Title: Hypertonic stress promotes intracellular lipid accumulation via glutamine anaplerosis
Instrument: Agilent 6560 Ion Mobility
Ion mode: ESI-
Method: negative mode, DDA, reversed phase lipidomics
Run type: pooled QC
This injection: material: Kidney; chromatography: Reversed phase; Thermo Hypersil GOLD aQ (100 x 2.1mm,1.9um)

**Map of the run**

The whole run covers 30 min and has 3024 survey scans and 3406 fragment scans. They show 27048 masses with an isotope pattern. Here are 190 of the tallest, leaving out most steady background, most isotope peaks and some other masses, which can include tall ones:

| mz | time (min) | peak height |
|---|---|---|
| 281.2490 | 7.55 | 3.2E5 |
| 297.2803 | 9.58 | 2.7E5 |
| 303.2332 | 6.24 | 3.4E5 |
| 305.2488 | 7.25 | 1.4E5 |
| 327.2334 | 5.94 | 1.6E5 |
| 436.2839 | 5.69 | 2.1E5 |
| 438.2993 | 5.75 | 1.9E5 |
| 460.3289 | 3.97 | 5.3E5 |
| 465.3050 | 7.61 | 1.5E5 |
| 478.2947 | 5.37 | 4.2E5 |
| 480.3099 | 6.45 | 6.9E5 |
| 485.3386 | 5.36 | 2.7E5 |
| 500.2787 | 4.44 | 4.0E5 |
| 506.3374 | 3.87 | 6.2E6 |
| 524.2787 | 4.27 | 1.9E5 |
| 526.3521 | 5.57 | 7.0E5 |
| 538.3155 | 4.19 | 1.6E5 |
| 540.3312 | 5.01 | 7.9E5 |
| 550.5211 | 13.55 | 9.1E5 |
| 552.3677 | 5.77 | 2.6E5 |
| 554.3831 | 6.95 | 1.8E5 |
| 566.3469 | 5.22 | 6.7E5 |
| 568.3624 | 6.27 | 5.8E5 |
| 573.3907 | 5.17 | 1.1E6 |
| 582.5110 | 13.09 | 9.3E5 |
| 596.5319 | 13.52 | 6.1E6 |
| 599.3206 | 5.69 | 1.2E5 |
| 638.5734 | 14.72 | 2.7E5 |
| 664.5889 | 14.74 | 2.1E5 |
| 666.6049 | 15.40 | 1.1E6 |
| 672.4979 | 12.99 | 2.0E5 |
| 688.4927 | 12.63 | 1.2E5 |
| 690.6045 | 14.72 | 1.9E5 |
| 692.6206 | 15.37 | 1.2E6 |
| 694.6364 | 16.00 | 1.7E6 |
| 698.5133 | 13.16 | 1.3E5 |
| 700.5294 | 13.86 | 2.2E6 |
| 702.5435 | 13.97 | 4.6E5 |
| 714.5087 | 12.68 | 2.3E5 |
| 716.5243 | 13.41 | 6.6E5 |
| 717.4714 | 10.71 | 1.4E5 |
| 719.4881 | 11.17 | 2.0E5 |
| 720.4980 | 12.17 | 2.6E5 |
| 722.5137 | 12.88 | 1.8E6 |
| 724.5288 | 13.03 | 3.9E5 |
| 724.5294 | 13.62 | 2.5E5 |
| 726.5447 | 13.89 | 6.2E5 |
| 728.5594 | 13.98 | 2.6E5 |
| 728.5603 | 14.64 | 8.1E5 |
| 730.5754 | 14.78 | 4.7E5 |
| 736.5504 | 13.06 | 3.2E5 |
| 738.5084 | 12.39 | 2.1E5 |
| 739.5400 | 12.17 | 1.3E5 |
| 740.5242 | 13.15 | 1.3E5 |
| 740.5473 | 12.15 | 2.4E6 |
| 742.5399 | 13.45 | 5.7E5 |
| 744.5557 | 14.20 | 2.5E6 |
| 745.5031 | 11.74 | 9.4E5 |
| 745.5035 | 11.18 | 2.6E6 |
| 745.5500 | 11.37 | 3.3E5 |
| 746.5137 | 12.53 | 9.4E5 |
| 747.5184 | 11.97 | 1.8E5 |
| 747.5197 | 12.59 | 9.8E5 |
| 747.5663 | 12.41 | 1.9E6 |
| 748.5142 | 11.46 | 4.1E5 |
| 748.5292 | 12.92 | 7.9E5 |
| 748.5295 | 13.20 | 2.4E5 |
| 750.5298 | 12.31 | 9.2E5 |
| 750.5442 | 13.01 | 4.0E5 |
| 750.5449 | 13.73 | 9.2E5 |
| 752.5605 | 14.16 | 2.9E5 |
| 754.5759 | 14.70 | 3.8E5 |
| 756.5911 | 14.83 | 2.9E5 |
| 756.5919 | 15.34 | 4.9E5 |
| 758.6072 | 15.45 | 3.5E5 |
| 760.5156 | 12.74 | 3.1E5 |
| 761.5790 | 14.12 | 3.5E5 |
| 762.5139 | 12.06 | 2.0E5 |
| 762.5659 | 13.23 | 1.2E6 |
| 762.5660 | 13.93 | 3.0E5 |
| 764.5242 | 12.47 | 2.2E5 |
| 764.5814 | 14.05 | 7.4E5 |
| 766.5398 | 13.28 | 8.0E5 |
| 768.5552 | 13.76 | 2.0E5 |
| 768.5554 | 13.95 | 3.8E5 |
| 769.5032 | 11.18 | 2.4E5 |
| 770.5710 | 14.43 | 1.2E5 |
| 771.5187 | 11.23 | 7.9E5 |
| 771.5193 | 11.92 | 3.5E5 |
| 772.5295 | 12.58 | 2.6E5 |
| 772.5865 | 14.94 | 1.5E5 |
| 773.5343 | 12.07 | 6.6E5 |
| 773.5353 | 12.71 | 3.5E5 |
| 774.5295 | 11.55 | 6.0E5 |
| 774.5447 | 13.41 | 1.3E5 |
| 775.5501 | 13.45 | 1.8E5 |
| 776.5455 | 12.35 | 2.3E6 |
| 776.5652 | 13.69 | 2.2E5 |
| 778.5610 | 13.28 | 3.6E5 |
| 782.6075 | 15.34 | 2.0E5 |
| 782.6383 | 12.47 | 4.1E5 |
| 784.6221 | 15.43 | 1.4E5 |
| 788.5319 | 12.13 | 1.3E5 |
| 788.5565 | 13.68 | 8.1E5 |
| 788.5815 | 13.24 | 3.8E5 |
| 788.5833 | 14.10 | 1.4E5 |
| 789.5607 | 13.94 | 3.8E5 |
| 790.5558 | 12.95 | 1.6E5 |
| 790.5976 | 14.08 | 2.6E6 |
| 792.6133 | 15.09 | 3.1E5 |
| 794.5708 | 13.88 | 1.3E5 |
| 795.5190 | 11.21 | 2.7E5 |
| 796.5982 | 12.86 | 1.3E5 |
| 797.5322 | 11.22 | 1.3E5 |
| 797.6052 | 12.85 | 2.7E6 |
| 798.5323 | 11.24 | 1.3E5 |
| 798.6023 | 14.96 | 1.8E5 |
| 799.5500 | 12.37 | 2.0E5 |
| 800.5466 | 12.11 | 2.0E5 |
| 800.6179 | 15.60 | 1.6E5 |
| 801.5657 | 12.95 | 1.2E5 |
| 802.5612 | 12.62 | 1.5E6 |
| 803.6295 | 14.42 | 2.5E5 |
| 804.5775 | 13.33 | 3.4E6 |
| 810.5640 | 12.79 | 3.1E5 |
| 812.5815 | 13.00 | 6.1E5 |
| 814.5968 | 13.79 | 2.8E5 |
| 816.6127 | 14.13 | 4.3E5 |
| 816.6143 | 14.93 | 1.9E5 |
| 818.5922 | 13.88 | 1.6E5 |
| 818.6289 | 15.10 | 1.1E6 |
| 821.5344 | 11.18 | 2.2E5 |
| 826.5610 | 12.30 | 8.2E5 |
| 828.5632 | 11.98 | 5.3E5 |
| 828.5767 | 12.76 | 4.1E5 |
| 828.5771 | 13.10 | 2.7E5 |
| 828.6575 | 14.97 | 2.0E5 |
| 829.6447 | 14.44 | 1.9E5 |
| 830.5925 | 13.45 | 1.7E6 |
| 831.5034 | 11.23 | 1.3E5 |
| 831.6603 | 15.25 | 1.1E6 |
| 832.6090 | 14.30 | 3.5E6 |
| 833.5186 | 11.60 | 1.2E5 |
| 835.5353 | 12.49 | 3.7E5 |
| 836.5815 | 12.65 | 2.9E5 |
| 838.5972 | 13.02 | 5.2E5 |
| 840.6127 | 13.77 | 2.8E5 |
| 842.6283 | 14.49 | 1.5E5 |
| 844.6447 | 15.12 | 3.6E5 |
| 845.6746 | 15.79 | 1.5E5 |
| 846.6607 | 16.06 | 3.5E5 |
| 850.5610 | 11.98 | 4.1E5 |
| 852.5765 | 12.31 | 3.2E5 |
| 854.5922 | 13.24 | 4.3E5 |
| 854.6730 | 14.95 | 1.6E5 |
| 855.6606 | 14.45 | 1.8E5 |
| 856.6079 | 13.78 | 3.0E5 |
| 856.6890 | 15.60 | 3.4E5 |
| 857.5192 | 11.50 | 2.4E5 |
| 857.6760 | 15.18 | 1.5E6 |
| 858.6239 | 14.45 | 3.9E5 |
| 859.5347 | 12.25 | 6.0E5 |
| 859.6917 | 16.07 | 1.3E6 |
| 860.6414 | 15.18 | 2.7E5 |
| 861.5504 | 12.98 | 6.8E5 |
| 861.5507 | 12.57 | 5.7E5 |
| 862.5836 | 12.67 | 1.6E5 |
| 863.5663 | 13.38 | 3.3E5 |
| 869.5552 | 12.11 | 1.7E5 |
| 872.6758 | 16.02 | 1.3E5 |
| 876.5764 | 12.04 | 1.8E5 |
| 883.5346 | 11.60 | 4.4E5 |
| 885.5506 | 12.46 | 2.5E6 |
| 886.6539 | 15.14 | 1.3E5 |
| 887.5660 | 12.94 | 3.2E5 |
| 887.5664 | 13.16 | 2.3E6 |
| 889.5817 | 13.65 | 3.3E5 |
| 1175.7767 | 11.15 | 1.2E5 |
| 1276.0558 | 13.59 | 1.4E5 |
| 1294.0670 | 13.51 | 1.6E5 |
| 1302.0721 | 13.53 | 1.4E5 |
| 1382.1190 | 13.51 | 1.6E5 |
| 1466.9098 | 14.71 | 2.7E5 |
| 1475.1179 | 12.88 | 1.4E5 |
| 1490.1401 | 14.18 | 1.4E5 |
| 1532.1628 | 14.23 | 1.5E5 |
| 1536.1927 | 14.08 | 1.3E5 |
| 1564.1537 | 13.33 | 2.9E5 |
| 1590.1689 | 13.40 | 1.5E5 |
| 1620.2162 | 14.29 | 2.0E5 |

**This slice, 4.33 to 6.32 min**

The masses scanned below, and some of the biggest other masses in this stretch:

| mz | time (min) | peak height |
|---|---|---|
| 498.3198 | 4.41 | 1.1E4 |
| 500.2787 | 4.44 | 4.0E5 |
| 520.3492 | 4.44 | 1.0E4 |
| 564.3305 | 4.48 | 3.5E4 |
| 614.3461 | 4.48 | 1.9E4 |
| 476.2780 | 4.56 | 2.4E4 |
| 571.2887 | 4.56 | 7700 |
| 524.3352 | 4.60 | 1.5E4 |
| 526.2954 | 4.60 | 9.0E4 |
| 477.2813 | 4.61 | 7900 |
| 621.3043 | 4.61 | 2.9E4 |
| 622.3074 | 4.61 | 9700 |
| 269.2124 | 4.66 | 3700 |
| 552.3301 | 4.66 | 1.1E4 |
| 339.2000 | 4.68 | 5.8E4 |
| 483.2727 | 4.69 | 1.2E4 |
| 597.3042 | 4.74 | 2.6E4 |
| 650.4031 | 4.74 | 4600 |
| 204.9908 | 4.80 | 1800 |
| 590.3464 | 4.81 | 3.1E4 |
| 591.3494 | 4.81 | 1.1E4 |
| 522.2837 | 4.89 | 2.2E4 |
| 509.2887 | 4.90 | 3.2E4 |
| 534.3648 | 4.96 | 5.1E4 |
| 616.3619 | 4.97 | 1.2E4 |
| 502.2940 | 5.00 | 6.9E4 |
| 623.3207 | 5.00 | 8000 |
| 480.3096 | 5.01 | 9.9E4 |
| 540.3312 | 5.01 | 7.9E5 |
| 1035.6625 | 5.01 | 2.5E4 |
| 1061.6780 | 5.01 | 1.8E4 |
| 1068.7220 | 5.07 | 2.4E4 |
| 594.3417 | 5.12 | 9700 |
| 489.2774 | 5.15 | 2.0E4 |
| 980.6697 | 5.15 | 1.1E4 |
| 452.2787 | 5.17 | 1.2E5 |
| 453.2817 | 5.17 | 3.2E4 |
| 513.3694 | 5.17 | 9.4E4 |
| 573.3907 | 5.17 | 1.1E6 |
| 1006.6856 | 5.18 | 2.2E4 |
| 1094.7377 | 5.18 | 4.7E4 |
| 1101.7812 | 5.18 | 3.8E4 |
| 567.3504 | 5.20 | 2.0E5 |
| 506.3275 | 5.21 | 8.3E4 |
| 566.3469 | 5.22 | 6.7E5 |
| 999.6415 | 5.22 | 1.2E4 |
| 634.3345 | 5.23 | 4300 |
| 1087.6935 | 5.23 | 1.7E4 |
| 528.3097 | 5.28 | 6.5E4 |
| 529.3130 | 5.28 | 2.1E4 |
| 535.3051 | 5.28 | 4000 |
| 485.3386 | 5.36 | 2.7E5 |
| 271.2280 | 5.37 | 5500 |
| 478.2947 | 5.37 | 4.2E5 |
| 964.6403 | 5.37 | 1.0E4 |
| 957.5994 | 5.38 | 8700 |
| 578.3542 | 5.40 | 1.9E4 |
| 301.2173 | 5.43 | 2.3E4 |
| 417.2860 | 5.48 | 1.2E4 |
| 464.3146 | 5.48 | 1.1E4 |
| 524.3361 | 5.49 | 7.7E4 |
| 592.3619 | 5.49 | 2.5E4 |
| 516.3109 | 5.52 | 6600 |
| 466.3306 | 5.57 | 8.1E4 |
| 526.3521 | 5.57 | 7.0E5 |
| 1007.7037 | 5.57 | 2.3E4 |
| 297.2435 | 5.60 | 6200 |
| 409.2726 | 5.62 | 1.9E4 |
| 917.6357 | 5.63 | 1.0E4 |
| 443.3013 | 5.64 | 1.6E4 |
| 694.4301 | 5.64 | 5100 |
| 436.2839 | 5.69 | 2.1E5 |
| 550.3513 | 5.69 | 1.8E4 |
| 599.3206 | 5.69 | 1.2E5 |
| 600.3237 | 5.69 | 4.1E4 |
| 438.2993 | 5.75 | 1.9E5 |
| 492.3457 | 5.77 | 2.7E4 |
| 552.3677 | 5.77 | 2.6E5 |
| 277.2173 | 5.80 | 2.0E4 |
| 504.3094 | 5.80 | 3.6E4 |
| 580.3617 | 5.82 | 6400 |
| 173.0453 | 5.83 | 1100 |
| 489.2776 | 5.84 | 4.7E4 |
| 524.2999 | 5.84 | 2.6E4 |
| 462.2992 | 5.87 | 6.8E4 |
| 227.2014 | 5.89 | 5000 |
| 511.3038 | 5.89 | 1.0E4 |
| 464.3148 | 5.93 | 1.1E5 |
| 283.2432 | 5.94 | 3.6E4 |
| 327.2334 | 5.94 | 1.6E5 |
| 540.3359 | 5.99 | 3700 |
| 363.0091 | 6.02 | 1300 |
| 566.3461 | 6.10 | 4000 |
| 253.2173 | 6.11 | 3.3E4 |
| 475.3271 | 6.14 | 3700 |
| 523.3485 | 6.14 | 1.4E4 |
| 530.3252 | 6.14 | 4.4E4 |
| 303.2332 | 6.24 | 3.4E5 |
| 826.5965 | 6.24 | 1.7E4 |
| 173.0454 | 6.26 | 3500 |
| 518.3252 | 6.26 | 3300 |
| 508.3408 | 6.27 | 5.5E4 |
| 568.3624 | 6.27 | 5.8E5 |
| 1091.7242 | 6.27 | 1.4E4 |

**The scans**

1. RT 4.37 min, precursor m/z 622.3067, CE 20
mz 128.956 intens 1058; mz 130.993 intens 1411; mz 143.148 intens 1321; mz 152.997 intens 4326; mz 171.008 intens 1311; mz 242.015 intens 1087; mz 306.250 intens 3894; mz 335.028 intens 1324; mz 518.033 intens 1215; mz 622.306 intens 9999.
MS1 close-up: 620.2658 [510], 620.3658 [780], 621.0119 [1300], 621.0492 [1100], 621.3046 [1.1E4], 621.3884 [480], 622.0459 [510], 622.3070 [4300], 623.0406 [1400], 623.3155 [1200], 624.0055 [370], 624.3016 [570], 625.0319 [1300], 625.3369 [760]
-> Ion formula probably C29H50O12P-. What was isolated is the M+1 isotope of that ion.

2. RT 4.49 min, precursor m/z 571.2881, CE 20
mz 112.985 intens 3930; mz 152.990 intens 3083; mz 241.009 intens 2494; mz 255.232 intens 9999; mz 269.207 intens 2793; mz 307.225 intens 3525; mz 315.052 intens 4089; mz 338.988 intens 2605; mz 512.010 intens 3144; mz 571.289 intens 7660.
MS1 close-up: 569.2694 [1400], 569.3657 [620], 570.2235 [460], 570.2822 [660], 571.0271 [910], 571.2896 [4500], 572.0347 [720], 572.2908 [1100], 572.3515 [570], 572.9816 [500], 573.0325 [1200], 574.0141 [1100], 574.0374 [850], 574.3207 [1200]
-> Ion formula probably C25H48O12P-.

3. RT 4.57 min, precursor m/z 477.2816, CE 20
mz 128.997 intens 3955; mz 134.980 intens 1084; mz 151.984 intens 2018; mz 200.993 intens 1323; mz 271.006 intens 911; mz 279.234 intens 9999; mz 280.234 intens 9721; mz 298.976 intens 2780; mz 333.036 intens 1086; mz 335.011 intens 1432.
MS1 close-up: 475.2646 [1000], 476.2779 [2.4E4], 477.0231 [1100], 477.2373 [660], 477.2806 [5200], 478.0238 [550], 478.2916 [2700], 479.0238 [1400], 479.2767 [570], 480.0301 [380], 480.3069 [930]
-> Ion formula C23H43NO7P-; adduct and structure open. What was isolated is the M+1 isotope of that ion.

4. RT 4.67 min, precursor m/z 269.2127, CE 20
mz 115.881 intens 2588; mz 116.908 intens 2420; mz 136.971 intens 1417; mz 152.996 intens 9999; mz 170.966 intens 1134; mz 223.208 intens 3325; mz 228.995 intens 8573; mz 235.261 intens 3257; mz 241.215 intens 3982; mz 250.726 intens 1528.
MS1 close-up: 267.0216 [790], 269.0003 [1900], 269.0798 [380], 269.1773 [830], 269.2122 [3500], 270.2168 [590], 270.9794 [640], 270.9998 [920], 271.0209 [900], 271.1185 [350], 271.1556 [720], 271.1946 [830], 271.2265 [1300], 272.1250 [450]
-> Ion formula probably C16H29O3-. Some main peaks are unassigned, so the spectrum may be mixed. The spectrum may be mixed.

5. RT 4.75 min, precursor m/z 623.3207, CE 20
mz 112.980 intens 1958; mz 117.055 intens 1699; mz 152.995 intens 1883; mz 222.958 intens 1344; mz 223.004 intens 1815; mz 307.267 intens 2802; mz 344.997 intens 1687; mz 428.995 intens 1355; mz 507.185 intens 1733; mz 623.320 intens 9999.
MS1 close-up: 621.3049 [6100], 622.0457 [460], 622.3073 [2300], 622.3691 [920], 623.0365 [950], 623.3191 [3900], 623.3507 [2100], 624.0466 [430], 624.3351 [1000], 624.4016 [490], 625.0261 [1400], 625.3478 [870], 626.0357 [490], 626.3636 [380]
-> Ion formula probably C29H52O12P-.

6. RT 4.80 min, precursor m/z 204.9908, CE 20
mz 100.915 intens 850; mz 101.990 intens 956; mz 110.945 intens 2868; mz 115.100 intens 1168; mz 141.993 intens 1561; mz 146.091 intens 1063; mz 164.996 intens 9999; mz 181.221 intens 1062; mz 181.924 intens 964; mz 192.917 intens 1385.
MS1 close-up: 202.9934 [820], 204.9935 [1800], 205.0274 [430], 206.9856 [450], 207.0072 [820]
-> Ion formula probably C7H6ClO5-.

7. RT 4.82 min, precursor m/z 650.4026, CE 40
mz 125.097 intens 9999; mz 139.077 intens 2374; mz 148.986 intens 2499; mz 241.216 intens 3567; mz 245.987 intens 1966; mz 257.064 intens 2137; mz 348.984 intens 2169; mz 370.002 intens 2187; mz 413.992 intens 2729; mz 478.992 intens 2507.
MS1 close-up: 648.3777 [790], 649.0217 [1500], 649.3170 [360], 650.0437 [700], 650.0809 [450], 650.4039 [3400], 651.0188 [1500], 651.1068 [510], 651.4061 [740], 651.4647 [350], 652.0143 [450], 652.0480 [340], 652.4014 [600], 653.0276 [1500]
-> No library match. Formula: undetermined.

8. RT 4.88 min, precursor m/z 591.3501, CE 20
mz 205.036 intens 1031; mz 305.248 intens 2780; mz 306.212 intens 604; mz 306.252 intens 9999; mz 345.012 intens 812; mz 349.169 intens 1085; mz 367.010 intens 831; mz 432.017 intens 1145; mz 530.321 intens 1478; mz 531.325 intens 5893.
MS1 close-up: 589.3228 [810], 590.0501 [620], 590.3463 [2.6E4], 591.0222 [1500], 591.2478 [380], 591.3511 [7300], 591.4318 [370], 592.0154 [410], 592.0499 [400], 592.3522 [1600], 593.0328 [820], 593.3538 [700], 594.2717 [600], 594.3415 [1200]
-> Ion formula probably C29H53NO9P-. What was isolated is the M+1 isotope of that ion.

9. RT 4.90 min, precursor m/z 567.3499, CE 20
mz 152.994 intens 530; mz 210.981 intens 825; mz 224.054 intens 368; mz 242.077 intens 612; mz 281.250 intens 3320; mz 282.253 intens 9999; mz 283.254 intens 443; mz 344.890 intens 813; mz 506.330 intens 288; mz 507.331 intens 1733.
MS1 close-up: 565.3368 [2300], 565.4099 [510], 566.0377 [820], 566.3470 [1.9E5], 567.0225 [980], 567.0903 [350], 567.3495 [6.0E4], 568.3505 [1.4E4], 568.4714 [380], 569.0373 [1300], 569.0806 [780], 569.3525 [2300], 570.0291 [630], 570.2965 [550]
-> Ion formula C27H53NO9P-; adduct and structure open. What was isolated is the M+1 isotope of that ion.

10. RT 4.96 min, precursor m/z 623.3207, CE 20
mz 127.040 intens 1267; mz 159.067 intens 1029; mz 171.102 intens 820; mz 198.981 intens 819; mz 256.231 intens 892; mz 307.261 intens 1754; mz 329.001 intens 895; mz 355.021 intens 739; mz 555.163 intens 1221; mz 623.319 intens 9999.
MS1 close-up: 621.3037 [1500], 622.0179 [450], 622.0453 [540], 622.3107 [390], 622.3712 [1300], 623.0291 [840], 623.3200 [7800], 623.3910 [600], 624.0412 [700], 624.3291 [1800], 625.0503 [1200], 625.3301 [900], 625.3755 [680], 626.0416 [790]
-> Ion formula probably C29H52O12P-. This scan alone may not settle the call.

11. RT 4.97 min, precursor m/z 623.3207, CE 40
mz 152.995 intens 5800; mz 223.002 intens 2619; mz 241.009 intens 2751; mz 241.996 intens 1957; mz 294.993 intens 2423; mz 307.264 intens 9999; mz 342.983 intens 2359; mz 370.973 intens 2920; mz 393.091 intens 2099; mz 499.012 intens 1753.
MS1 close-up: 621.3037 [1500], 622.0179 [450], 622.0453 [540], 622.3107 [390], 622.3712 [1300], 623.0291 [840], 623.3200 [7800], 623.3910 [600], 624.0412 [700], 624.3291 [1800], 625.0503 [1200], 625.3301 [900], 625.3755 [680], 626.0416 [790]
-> A weak lead: LPI 20:2, C29H53O12P, [M-H]-.

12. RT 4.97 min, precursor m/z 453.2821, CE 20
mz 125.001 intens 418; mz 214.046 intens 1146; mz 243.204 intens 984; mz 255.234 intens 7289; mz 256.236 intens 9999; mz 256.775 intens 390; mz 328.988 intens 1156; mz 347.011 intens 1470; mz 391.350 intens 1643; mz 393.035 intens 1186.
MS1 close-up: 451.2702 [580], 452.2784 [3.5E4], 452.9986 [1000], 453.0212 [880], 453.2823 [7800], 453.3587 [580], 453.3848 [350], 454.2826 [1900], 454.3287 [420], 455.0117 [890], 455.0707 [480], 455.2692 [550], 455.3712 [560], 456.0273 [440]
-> Ion formula C21H43NO7P-; adduct and structure open. What was isolated is the M+1 isotope of that ion.

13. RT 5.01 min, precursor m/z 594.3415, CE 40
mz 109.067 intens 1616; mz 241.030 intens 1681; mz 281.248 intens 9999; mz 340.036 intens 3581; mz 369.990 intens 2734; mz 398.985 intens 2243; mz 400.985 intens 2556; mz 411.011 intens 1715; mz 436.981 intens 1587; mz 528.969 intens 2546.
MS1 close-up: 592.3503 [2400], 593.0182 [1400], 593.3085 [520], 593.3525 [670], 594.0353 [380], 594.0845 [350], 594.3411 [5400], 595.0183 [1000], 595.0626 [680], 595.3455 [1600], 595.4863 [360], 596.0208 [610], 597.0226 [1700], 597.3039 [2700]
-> A weak lead: PE 22:1, C27H52NO8P, [M+HCOO]-. Some main peaks are unassigned, so the spectrum may be mixed.

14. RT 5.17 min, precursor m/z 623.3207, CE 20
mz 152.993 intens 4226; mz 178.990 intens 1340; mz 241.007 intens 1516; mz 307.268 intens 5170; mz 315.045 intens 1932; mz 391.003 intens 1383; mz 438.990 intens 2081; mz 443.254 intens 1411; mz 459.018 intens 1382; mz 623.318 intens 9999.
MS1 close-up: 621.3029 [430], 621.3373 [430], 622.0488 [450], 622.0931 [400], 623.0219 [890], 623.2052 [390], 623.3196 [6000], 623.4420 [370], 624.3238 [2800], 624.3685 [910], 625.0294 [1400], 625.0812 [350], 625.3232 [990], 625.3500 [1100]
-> Ion formula probably C29H52O12P-.

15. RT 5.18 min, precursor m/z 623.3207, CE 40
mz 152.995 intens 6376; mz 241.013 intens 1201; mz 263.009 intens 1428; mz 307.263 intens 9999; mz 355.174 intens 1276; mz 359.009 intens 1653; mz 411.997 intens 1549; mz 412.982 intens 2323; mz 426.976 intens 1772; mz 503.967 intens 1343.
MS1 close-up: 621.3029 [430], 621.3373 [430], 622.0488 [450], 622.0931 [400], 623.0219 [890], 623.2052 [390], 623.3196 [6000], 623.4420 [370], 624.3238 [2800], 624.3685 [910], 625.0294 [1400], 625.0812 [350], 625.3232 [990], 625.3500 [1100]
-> Fragments are those of a lysophosphatidylinositol. Mass fits LPI 20:2, C29H53O12P, as [M-H]-. The chain is known only by its carbons and double bonds.
Peak assignments:
  355.174 = C18H27O7-
  307.263 = C20H35O2-
  152.995 = C3H6O5P-

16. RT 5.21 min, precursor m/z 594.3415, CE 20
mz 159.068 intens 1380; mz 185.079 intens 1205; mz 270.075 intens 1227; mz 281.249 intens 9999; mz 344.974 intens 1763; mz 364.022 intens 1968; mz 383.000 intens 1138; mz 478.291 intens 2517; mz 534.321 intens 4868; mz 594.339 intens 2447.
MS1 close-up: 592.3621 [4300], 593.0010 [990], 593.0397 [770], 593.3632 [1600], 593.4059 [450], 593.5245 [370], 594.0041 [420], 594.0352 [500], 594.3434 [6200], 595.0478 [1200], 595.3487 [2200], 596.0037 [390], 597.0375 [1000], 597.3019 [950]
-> Ion formula probably C28H53NO10P-.

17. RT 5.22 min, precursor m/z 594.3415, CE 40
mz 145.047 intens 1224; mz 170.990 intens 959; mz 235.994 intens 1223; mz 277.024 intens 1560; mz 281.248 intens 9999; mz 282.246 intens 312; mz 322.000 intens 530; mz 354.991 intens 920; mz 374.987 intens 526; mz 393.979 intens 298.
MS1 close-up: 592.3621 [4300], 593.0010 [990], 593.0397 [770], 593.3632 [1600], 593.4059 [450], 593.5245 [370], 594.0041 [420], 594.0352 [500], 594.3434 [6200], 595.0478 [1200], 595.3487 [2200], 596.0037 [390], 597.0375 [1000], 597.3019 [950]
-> A weak lead: PE 22:1, C27H52NO8P, [M+HCOO]-.
Peak assignments:
  281.248 = C18H33O2-

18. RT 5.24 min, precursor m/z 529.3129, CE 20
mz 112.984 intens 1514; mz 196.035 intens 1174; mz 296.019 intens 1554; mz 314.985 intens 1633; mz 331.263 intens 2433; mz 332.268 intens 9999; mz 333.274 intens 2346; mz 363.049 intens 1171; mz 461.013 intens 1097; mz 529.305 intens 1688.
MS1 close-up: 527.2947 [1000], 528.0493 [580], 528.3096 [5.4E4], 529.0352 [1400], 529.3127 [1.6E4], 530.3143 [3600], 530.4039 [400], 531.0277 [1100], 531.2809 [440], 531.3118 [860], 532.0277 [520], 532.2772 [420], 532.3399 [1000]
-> Ion formula probably C27H47NO7P-. What was isolated is the M+1 isotope of that ion.

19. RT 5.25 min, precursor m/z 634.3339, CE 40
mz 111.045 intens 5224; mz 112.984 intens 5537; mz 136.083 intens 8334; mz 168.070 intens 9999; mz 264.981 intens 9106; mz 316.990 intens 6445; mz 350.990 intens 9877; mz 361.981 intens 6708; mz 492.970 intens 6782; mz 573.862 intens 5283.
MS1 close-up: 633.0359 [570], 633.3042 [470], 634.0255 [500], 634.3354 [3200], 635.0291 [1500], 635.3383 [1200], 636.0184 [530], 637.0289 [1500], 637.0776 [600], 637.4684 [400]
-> Ion formula probably C28H54NNaO11P-. Another ion of the same compound would help confirm this. Some main peaks are unassigned, so the spectrum may be mixed.

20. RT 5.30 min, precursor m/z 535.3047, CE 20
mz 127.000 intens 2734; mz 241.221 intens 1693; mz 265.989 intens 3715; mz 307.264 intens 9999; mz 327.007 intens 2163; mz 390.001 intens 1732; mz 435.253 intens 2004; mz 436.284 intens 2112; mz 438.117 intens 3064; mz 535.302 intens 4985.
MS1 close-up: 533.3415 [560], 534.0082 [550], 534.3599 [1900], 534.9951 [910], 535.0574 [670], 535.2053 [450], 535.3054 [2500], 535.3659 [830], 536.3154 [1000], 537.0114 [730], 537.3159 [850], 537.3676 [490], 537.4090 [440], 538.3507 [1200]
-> A weak lead: LPG 20:2, C26H49O9P, [M-H]-. The spectrum may be mixed.

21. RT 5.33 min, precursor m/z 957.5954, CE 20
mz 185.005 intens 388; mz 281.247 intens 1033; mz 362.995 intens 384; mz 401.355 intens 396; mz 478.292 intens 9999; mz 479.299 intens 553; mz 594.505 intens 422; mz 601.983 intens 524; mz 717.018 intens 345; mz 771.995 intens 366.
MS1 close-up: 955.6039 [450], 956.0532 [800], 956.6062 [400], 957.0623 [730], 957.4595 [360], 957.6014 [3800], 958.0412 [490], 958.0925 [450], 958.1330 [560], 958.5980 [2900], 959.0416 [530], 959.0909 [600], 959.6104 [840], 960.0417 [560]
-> Ion formula probably C46H91N2O14P2-. This scan alone may not settle the call.
Peak assignments:
  478.292 = C23H45NO7P-
  281.247 = C18H33O2-

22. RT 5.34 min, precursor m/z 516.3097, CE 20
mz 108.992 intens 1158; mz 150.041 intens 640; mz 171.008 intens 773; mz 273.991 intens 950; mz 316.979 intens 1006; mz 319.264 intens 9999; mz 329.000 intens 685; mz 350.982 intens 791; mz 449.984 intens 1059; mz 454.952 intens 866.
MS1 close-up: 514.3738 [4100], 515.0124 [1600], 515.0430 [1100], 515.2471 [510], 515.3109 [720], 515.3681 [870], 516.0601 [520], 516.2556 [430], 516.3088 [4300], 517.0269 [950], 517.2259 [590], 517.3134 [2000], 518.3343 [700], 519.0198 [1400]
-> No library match. Candidate ion formulas, none certain: C26H47NO7P-, score 0.39.

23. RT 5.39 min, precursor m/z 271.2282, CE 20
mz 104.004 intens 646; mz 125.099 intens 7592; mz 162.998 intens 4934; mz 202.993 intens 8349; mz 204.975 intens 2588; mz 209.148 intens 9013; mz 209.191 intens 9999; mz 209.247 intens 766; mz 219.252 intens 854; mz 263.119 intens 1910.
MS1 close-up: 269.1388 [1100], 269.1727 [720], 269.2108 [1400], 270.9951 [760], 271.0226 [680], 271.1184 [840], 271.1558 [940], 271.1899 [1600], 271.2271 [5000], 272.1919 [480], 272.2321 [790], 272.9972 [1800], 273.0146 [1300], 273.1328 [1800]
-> Ion formula probably C16H31O3-. Some main peaks are unassigned, so the spectrum may be mixed.

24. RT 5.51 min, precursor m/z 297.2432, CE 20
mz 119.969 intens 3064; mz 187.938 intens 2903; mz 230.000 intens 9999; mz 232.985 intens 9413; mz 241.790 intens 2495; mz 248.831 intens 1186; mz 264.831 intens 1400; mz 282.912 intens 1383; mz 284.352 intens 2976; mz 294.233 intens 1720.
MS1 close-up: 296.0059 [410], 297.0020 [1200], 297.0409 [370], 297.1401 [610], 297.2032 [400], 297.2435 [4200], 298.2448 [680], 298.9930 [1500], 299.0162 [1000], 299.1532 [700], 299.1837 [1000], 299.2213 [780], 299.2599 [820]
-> Ion formula probably C18H33O3-. Some main peaks are unassigned, so the spectrum may be mixed.

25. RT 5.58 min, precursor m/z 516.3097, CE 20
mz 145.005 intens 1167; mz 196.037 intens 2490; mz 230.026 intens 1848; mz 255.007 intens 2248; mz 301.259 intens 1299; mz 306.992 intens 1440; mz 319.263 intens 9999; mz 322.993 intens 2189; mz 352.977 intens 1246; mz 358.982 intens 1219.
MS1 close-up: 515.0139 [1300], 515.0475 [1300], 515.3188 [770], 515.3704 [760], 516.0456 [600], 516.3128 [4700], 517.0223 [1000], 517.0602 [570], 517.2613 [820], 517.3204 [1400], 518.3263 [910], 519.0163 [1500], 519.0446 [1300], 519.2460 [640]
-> Level 3: LPE 21:3 | C26H48NO7P | [M-H]-.
Peak assignments:
  319.263 = C21H35O2- (loss of C5H12NO5P)
  255.007 = C10H8O6P-
  196.037 = C5H11NO5P-
  145.005 = C5H6O3P-

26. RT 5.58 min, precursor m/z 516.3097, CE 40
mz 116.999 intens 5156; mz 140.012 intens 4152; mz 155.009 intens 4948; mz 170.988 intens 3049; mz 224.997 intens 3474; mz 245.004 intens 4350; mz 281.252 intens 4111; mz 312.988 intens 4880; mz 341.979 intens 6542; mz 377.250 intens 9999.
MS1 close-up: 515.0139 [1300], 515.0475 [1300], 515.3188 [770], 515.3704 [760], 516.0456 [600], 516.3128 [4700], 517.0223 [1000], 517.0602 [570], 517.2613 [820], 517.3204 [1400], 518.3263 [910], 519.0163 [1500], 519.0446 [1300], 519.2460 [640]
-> Ion formula probably C26H47NO7P-. This scan alone may not settle the call.

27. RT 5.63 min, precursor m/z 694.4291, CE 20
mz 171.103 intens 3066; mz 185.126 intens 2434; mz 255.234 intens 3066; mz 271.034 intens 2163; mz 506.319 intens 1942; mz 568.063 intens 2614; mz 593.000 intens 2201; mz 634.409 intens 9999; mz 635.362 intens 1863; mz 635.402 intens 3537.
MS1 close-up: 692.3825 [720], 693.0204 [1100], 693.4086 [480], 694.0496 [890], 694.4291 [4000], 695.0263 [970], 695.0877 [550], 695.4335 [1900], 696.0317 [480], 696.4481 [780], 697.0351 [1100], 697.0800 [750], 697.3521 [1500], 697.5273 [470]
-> Ion formula probably C34H65NO11P-.

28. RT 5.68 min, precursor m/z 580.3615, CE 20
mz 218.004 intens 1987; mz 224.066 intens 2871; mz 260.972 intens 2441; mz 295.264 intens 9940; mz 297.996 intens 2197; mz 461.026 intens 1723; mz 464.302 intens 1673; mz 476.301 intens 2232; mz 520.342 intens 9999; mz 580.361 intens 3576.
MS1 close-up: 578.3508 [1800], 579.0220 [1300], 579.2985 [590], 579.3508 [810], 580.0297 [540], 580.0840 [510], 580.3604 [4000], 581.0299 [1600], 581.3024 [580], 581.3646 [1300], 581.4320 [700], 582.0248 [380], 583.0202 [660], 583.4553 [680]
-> lysophosphatidylcholine; LPC 19:1; C27H54NO7P; [M+HCOO]-.
Peak assignments:
  580.361 = C28H55NO9P- precursor
  476.301 = C27H42NO6-
  295.264 = C19H35O2-

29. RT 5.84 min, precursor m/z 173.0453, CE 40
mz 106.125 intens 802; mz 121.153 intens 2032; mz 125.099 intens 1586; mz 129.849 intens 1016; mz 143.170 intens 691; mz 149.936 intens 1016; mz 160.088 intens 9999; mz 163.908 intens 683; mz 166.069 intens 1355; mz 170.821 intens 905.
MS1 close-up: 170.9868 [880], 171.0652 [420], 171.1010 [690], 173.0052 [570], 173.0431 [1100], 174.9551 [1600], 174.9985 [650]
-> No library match. Formula: undetermined.

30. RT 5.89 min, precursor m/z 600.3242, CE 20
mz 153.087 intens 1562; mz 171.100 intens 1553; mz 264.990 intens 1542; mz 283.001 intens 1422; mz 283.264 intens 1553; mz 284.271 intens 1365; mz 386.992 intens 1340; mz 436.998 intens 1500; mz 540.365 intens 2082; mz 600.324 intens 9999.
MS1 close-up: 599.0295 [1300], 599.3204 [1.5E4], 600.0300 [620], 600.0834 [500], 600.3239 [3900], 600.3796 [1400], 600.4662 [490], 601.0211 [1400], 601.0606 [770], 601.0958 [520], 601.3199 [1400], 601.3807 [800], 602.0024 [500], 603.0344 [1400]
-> Ion formula probably C27H52O12P-. What was isolated is the M+1 isotope of that ion. The spectrum may be mixed.

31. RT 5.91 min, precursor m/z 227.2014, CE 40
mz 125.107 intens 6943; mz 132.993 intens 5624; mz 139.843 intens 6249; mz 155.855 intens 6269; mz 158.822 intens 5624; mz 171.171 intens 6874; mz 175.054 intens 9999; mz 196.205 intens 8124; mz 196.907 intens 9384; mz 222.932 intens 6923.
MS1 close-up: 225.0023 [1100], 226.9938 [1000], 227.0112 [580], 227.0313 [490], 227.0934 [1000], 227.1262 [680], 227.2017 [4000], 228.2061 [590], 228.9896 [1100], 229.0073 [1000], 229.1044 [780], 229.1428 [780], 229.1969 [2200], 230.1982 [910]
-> Ion formula probably C14H27O2-. Some main peaks are unassigned, so the spectrum may be mixed. The spectrum may be mixed.

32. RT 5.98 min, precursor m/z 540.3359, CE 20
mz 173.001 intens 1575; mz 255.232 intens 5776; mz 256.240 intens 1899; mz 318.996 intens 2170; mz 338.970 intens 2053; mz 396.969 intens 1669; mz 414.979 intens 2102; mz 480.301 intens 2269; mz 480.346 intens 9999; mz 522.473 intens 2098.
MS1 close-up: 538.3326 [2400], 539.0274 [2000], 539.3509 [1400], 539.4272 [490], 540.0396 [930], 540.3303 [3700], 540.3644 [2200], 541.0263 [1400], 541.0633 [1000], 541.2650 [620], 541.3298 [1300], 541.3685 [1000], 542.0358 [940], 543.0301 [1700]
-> Ion formula probably C29H50NO6S-.

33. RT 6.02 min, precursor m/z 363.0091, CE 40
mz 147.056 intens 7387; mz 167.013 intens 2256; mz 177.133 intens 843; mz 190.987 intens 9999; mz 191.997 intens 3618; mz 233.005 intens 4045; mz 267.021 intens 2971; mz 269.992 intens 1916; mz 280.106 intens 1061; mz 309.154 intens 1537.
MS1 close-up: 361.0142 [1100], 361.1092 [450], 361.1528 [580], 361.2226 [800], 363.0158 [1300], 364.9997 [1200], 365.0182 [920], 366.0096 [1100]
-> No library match. Candidate ion formulas, none certain: C10H13N4O5P2S-, score 0.09.

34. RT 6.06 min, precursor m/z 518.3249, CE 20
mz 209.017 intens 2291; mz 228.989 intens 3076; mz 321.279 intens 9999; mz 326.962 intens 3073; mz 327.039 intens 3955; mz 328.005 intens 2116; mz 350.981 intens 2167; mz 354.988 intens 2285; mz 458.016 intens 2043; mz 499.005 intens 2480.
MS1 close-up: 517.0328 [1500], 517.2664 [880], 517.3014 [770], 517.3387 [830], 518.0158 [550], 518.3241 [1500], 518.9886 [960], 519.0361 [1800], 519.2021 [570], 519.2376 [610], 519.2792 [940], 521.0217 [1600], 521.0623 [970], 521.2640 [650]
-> Ion formula probably C26H49NO7P-. Some main peaks are unassigned, so the spectrum may be mixed. The spectrum may be mixed.

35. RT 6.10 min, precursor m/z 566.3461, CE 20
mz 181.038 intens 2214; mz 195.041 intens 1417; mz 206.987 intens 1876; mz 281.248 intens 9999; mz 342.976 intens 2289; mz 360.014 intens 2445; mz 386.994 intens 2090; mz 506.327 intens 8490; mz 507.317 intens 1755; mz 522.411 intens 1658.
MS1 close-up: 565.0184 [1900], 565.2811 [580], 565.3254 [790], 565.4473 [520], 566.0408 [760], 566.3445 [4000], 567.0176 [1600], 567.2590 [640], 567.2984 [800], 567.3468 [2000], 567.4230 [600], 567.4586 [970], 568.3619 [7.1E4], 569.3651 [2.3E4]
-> Fragments are those of a lysophosphatidylcholine. Mass fits LPC 18:1, C26H52NO7P, as [M+HCOO]-. Double-bond position and branching are not determined.
Peak assignments:
  281.248 = C18H33O2-
  195.041 = C6H12O5P-
  181.038 = C8H7NO4-•

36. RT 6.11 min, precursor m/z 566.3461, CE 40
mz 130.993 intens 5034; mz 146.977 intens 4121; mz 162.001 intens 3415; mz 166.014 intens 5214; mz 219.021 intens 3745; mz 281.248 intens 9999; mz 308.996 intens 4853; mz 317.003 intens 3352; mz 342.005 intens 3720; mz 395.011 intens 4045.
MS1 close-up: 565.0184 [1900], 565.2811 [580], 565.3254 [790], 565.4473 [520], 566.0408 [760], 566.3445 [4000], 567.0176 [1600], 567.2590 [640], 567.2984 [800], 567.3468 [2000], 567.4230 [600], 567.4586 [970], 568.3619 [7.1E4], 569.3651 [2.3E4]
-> Ion formula probably C27H53NO9P-.

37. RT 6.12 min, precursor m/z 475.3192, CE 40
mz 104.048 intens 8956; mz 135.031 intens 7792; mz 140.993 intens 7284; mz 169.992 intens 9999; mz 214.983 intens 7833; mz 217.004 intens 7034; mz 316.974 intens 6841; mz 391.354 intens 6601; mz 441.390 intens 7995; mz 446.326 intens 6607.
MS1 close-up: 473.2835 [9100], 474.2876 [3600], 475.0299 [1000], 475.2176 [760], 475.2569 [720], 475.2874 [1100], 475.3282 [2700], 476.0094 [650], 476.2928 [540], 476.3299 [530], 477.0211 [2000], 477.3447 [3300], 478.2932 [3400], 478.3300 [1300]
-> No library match. Formula: undetermined.

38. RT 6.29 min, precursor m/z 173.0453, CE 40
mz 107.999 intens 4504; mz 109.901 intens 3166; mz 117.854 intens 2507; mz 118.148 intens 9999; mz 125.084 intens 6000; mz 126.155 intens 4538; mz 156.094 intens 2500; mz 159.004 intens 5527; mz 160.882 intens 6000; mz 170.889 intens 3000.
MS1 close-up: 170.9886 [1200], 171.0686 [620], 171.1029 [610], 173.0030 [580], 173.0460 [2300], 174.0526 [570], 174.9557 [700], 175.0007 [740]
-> Ion formula probably C7H9O5-. Some main peaks are unassigned, so the spectrum may be mixed.

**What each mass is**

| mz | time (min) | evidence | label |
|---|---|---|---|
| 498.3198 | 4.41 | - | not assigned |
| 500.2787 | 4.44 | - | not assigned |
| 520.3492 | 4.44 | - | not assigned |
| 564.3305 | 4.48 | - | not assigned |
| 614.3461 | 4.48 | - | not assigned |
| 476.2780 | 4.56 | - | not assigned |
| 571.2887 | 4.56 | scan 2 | tentatively C25H48O12P- |
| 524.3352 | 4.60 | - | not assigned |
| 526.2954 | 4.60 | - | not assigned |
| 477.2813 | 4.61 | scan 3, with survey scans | probably an isotope peak of 476.2780 |
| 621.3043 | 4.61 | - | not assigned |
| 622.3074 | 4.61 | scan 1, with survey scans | probably an isotope peak of 621.3043 |
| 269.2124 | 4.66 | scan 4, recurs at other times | tentatively C16H29O3- (the spectrum may be mixed) (perhaps background, or a peak's tail) |
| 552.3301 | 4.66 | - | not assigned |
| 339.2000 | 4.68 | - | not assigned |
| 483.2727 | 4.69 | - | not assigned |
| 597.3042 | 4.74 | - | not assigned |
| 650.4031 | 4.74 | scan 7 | not assigned |
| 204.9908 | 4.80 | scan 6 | tentatively C7H6ClO5- |
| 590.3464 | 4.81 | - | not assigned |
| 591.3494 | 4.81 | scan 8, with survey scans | probably an isotope peak of 590.3464 |
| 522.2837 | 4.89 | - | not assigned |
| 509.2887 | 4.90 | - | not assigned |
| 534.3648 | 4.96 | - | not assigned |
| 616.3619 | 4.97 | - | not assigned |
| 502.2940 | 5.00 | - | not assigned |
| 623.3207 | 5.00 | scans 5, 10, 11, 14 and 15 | LPI 20:2, C29H53O12P [M-H]- |
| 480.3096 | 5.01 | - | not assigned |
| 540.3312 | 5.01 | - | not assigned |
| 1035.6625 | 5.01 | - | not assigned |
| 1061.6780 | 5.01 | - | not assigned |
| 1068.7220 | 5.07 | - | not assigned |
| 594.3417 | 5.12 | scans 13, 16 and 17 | tentatively PE 22:1, C27H52NO8P [M+HCOO]- (the spectrum may be mixed) |
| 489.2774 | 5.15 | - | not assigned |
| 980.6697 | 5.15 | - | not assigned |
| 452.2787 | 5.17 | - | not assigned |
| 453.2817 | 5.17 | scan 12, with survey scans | probably an isotope peak of 452.2787 |
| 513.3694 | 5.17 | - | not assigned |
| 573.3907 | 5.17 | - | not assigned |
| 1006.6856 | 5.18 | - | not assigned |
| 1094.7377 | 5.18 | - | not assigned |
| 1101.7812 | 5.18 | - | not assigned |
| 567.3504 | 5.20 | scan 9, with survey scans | probably an isotope peak of 566.3469 |
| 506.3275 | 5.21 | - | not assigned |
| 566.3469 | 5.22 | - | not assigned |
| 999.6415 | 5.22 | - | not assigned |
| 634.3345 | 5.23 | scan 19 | tentatively C28H54NNaO11P- (the spectrum may be mixed) |
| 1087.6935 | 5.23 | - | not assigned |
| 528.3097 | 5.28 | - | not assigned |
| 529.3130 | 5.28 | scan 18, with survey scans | probably an isotope peak of 528.3097 |
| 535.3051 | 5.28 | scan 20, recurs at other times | tentatively LPG 20:2, C26H49O9P [M-H]- (the spectrum may be mixed) (perhaps background, or a peak's tail) |
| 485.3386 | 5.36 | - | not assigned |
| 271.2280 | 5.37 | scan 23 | tentatively C16H31O3- (the spectrum may be mixed) |
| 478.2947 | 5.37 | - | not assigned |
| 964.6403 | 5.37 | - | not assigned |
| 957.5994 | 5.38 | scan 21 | tentatively C46H91N2O14P2- |
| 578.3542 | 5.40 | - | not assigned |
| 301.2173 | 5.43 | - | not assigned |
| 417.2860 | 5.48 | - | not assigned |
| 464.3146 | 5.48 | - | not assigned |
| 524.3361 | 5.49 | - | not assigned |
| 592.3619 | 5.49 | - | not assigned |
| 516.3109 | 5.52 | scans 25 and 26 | LPE 21:3, C26H48NO7P [M-H]- |
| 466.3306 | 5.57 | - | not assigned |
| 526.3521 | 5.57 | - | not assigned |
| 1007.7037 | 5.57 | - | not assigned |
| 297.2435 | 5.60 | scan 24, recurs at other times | tentatively C18H33O3- (the spectrum may be mixed) (perhaps background, or a peak's tail) |
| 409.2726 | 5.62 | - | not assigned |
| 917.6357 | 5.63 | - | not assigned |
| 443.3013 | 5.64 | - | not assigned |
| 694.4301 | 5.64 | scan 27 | tentatively C34H65NO11P- |
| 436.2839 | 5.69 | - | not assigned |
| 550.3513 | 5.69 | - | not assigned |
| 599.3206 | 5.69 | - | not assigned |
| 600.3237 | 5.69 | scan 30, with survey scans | probably an isotope peak of 599.3206 |
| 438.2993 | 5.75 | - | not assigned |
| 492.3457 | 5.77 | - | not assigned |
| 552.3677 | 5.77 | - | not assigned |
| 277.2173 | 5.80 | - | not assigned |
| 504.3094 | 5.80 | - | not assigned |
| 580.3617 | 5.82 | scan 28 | LPC 19:1, C27H54NO7P [M+HCOO]- |
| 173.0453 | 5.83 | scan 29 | not assigned |
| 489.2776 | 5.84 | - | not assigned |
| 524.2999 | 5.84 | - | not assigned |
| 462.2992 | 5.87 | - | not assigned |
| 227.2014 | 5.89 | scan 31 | tentatively C14H27O2- (the spectrum may be mixed) |
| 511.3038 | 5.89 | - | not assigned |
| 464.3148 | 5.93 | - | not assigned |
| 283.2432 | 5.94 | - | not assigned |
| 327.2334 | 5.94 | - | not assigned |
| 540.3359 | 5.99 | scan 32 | tentatively C29H50NO6S- |
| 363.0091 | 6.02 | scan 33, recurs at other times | not assigned (perhaps background, or a peak's tail) |
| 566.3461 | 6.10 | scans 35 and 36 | LPC 18:1, C26H52NO7P [M+HCOO]- |
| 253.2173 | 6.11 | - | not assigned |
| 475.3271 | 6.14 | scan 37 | not assigned |
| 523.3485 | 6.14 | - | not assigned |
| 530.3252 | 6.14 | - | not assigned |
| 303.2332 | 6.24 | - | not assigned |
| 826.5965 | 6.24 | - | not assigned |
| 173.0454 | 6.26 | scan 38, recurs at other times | tentatively C7H9O5- (the spectrum may be mixed) (perhaps background, or a peak's tail) |
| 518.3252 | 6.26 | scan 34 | tentatively C26H49NO7P- (the spectrum may be mixed) |
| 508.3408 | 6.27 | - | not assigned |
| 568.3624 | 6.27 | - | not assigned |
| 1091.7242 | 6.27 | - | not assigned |